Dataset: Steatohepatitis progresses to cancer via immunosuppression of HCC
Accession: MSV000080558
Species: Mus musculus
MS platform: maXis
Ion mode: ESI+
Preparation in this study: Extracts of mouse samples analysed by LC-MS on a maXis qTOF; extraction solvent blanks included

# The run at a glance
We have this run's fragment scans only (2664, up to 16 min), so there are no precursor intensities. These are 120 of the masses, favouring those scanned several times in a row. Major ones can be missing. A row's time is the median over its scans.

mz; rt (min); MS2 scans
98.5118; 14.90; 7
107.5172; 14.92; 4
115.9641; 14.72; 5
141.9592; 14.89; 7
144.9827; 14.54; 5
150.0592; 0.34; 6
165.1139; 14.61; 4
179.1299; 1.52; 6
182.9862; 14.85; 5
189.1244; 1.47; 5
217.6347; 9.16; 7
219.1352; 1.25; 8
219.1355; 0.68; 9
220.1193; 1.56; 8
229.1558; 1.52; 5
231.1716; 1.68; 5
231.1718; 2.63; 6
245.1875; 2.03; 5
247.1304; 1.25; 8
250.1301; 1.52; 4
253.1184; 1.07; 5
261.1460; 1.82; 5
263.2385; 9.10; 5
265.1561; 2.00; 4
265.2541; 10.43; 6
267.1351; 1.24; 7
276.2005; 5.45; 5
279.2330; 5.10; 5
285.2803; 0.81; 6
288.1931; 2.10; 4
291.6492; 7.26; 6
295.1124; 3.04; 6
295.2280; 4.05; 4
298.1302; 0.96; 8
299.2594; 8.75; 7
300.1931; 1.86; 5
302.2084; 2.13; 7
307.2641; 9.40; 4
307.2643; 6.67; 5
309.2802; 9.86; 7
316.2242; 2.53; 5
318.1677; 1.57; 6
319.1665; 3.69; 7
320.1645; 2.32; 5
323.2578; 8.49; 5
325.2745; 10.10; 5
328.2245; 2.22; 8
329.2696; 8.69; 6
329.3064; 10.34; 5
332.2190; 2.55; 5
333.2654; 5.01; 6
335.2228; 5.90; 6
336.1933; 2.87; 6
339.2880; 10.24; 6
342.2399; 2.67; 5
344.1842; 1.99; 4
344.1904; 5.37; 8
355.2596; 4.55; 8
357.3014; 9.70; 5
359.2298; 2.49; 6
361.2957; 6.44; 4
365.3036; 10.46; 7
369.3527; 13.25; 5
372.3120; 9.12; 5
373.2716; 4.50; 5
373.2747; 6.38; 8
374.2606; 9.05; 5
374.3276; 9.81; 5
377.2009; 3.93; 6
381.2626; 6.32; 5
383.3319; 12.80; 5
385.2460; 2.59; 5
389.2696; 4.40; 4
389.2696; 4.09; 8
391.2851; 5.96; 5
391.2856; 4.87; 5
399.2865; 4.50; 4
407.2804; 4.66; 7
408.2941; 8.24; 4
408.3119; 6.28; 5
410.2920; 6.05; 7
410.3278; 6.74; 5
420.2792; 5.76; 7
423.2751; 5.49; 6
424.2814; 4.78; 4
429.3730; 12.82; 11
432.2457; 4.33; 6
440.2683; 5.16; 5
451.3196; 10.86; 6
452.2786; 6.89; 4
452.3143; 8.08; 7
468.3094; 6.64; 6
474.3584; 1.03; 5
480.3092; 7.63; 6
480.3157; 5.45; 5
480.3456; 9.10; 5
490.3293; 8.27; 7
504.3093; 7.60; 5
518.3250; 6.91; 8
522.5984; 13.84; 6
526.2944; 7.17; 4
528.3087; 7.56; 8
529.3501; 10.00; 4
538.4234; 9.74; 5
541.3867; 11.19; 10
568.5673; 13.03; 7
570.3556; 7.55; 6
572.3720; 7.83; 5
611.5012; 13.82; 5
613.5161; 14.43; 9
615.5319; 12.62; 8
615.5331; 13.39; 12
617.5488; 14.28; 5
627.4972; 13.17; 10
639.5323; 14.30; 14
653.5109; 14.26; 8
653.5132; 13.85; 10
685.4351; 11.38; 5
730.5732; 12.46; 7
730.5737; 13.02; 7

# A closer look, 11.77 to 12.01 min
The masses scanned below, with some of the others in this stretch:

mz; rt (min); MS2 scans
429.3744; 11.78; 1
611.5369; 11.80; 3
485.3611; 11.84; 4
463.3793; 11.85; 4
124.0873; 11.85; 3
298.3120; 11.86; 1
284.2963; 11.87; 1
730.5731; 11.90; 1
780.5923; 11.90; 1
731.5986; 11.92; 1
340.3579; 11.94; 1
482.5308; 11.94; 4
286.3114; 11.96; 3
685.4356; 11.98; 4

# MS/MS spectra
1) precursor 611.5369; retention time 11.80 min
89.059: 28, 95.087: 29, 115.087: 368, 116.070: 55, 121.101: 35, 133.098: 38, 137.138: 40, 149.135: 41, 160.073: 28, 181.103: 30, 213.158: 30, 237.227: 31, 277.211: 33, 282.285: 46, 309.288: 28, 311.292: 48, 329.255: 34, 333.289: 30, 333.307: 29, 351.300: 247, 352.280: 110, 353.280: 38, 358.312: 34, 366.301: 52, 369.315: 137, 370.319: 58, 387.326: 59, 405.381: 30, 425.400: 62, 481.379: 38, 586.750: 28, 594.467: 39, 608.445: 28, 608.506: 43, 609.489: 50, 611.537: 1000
[M+H]+ of C36H70N2O5; probably NAOrn 15:0/16:0, CCCCCCCCCCCCCCC(=O)OC(CCCCCCCC)CCCCCCC(=O)NC(CCCN)C(=O)O or a near isomer.
Fragment ions:
- m/z 115.087 C5H11N2O+
- m/z 116.070 C5H10NO2+
- m/z 121.101 C9H13+
- m/z 133.098 C5H13N2O2+
- m/z 181.103 C14H13+
- m/z 213.158 C11H21N2O2+
- m/z 277.211 C13H29N2O4+
- m/z 309.288 C19H37N2O+
- m/z 351.300 C21H39N2O2+
- m/z 366.301 C22H40NO3+
- m/z 369.315 C21H41N2O3+
- m/z 387.326 C21H43N2O4+
- m/z 425.400 C27H53O3+
- m/z 611.537 C36H71N2O5+ precursor
Possible structures for C36H70N2O5 [M+H]+ (probability):
- NAOrn 15:0/16:0, CCCCCCCCCCCCCCC(=O)OC(CCCCCCCC)CCCCCCC(=O)NC(CCCN)C(=O)O: 22%
- 5-amino-2-(9-decanoyloxyhenicosanoylamino)pentanoic acid, CCCCCCCCCCCCC(CCCCCCCC(=O)NC(CCCN)C(=O)O)OC(=O)CCCCCCCCC: 10%
- 5-amino-2-(9-dodecanoyloxynonadecanoylamino)pentanoic acid, CCCCCCCCCCCC(=O)OC(CCCCCCCCCC)CCCCCCCC(=O)NC(CCCN)C(=O)O: 5%
- 5-amino-2-(9-undecanoyloxyicosanoylamino)pentanoic acid, CCCCCCCCCCCC(CCCCCCCC(=O)NC(CCCN)C(=O)O)OC(=O)CCCCCCCCCC: 5%
- none of these: 58%

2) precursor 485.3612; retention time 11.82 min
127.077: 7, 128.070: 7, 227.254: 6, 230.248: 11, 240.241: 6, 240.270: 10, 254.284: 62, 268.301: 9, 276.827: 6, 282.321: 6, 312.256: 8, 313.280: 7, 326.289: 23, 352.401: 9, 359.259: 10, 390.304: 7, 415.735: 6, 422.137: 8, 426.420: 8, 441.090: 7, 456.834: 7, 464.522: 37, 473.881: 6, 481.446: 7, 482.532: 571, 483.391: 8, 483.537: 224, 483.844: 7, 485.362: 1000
Tentative composition C29H50NaO4+. This ion alone may not settle the call.

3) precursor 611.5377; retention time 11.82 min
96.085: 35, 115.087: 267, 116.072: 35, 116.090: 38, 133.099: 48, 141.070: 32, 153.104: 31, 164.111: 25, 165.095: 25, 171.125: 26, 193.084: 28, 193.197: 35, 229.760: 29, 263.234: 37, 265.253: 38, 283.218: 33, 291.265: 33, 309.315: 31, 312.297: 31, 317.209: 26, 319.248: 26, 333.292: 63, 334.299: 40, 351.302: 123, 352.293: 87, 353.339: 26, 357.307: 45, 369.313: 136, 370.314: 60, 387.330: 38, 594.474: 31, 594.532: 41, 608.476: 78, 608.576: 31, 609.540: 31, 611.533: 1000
[M+H]+ of C36H70N2O5; probably NAOrn 15:0/16:0, CCCCCCCCCCCCCCC(=O)OC(CCCCCCCC)CCCCCCC(=O)NC(CCCN)C(=O)O or a near isomer.
Fragment ions:
- m/z 115.087 C5H11N2O+
- m/z 116.072 C5H10NO2+
- m/z 141.070 C11H9+
- m/z 153.104 C8H13N2O+
- m/z 193.197 C14H25+
- m/z 263.234 C13H31N2O3+
- m/z 265.253 C18H33O+
- m/z 283.218 C19H27N2+
- m/z 291.265 C15H35N2O3+
- m/z 309.315 C21H41O+
- m/z 319.248 C17H35O5+
- m/z 333.292 C21H37N2O+
- m/z 351.302 C21H39N2O2+
- m/z 369.313 C21H41N2O3+
- m/z 611.533 C36H71N2O5+ precursor

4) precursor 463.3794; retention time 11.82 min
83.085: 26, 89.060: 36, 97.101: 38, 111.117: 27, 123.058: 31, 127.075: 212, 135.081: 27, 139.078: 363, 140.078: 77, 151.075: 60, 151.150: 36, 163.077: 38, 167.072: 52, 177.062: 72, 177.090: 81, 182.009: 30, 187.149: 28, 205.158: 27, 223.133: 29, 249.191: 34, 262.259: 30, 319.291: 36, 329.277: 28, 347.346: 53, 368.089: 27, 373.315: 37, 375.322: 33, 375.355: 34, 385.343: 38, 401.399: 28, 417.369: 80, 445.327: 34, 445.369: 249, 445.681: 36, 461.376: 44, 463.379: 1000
The ion is C29H51O4+. A better scan would help confirm this.

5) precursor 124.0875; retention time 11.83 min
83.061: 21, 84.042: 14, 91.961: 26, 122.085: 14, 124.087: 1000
The ion is C6H10N3+. A better scan would help confirm this.

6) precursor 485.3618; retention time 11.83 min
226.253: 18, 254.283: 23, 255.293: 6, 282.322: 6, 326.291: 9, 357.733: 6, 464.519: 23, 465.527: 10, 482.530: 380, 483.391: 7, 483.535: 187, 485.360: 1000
Tentative composition C29H50NaO4+. This ion alone may not settle the call.

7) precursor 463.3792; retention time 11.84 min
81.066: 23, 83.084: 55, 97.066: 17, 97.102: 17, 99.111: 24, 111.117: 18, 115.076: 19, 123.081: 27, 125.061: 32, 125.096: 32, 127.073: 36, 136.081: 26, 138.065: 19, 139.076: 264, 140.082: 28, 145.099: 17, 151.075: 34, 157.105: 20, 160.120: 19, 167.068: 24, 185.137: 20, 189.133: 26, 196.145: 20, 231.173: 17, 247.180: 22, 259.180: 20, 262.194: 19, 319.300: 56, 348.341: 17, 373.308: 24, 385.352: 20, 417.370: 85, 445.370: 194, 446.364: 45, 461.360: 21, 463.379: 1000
Tentative composition C29H51O4+.
Fragment ions:
- m/z 83.084 C6H11+
- m/z 97.066 C6H9O+
- m/z 97.102 C7H13+
- m/z 111.117 C8H15+
- m/z 115.076 C6H11O2+
- m/z 123.081 C8H11O+
- m/z 125.061 C7H9O2+
- m/z 125.096 C8H13O+
- m/z 139.076 C8H11O2+
- m/z 151.075 C9H11O2+
- m/z 231.173 C16H23O+
- m/z 319.300 C22H39O+
- m/z 445.370 C29H49O3+ loss of H2O
- m/z 463.379 C29H51O4+ precursor

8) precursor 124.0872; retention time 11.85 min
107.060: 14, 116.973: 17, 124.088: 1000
The ion is C6H10N3+. A better scan would help confirm this.

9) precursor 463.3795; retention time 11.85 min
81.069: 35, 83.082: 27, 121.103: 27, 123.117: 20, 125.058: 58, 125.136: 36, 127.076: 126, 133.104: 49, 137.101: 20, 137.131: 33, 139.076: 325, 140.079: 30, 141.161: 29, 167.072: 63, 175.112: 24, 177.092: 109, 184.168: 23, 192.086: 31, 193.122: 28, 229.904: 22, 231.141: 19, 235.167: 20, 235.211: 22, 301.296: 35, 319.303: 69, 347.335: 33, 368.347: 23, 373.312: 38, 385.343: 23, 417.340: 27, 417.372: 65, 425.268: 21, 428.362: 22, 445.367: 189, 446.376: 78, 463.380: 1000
Tentative composition C29H51O4+.
Fragment ions:
- m/z 81.069 C6H9+
- m/z 121.103 C9H13+
- m/z 123.117 C9H15+
- m/z 127.076 C7H11O2+
- m/z 139.076 C8H11O2+
- m/z 167.072 C9H11O3+
- m/z 175.112 C12H15O+
- m/z 177.092 C11H13O2+
- m/z 193.122 C12H17O2+
- m/z 319.303 C22H39O+
- m/z 347.335 C24H43O+
- m/z 373.312 C25H41O2+ loss of C4H10O2
- m/z 417.340 C27H45O3+ loss of C2H6O
- m/z 417.372 C28H49O2+ loss of CH2O2
- m/z 445.367 C29H49O3+ loss of H2O
- m/z 463.380 C29H51O4+ precursor

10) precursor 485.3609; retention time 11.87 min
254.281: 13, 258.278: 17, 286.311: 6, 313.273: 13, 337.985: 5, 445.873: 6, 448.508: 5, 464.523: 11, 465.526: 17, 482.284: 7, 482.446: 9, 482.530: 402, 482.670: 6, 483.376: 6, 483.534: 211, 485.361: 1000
Tentative composition C29H50NaO4+. This ion alone may not settle the call.

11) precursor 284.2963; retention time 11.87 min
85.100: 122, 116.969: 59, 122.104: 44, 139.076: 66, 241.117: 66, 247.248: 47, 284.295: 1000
Tentative composition C18H38NO+.

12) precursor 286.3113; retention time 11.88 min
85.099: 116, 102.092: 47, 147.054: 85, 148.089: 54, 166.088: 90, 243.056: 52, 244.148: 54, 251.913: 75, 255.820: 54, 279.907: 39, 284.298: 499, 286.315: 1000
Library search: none. Candidate ion formulas, none certain: C18H40NO+, score 0.29.

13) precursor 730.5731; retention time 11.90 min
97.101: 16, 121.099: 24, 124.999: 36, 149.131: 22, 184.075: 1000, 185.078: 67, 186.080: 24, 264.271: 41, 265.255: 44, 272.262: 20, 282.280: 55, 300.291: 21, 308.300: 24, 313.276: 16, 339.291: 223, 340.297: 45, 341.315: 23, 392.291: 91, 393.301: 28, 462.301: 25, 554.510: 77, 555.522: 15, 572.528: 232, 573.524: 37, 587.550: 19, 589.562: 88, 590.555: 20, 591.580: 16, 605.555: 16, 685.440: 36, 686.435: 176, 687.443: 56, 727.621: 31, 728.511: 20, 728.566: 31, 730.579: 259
The ion is C41H81NO7P+. Likely class: Glycerophospholipids.
Fragment ions:
- m/z 264.271 C18H34N+
- m/z 265.255 C18H33O+
- m/z 282.280 C18H36NO+
- m/z 339.291 C21H39O3+
- m/z 392.291 C20H43NO4P+
- m/z 589.562 C39H73O3+
- m/z 730.579 C41H81NO7P+ precursor

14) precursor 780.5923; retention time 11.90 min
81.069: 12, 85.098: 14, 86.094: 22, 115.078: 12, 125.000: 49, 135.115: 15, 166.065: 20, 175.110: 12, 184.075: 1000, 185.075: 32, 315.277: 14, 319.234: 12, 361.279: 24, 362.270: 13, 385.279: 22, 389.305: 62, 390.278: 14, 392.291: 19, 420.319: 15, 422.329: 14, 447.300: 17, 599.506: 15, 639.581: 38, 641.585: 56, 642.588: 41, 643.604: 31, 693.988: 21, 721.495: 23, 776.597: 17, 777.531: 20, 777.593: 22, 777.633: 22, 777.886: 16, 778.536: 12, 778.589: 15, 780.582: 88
Tentative composition C45H83NO7P+. The call may need more than this one scan.
Fragment ions:
- m/z 125.000 C2H6O4P+
- m/z 389.305 C25H41O3+

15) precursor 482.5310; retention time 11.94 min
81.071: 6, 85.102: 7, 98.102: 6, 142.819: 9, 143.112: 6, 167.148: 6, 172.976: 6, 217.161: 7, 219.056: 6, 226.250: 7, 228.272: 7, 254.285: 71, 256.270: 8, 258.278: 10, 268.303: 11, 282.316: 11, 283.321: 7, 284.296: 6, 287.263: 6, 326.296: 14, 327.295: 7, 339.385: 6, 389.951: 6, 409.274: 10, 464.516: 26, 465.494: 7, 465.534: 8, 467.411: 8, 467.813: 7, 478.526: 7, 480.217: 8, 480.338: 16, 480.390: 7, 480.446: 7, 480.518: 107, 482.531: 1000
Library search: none. Candidate ion formulas, none certain: C32H68NO+, score 0.90. If right, neutral C32H67NO, [M+H]+. Assuming C32H68NO+: fragment formulas: 464.516 C32H66N+, 284.296 C18H38NO+, 282.316 C19H40N+, 268.303 C18H38N+, 258.278 C16H36NO+, 254.285 C17H36N+, 85.102 C6H13+, 81.071 C6H9+.

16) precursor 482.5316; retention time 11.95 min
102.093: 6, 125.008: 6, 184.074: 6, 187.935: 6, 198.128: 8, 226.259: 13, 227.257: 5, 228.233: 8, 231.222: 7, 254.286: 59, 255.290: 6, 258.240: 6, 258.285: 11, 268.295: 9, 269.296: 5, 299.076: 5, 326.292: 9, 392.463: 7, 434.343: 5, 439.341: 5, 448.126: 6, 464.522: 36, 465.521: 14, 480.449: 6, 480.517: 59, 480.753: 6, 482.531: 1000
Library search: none. Candidate ion formulas, none certain: C32H68NO+, score 0.76. If right, neutral C32H67NO, [M+H]+. Assuming C32H68NO+: fragments: 464.522 C32H66N+, 254.286 C17H36N+, 228.233 C14H30NO+. Neutral losses: H2O to 464.522.

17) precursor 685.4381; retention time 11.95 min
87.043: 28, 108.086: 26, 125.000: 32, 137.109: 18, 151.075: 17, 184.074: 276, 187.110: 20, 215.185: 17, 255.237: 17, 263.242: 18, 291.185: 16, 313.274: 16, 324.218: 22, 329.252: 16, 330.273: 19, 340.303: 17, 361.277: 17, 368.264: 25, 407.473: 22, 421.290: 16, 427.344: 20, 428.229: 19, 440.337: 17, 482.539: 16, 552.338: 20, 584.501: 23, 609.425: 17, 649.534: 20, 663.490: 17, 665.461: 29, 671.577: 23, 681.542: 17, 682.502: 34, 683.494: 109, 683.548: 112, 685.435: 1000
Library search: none. No formula scored well. Fragments with one fitting formula: 137.109 C8H13N2+, 87.043 C4H7O2+.

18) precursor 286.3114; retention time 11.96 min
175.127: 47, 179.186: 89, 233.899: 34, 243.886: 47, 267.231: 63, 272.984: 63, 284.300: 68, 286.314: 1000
Tentative composition C18H40NO+. A better scan would help confirm this.

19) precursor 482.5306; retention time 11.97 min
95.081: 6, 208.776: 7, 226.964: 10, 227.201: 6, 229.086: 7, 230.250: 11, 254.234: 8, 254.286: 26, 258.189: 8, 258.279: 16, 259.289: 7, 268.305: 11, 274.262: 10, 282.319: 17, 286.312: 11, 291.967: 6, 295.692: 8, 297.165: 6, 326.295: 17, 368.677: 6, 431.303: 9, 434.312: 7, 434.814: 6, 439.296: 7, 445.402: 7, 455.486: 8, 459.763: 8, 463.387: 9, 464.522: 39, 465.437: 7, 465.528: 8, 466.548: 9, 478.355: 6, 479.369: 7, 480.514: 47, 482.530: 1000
Likely inorganic or metal-containing ion. A better scan would help confirm this.

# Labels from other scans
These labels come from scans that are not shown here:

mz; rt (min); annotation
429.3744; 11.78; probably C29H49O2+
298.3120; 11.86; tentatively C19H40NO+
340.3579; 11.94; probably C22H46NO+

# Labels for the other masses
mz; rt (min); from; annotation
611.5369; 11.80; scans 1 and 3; likely NAOrn 15:0/16:0 or an isomer, C36H70N2O5 [M+H]+
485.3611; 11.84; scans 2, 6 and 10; tentatively C29H50NaO4+
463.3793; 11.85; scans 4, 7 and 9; probably C29H51O4+
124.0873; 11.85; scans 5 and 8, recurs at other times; probably C6H10N3+ (perhaps background, or a peak's tail)
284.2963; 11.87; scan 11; tentatively C18H38NO+
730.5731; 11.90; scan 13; C41H81NO7P+
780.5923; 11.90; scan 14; tentatively C45H83NO7P+
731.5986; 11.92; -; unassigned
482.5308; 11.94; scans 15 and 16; unassigned
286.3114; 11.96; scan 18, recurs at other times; tentatively C18H40NO+ (perhaps background, or a peak's tail)
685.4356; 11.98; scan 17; unassigned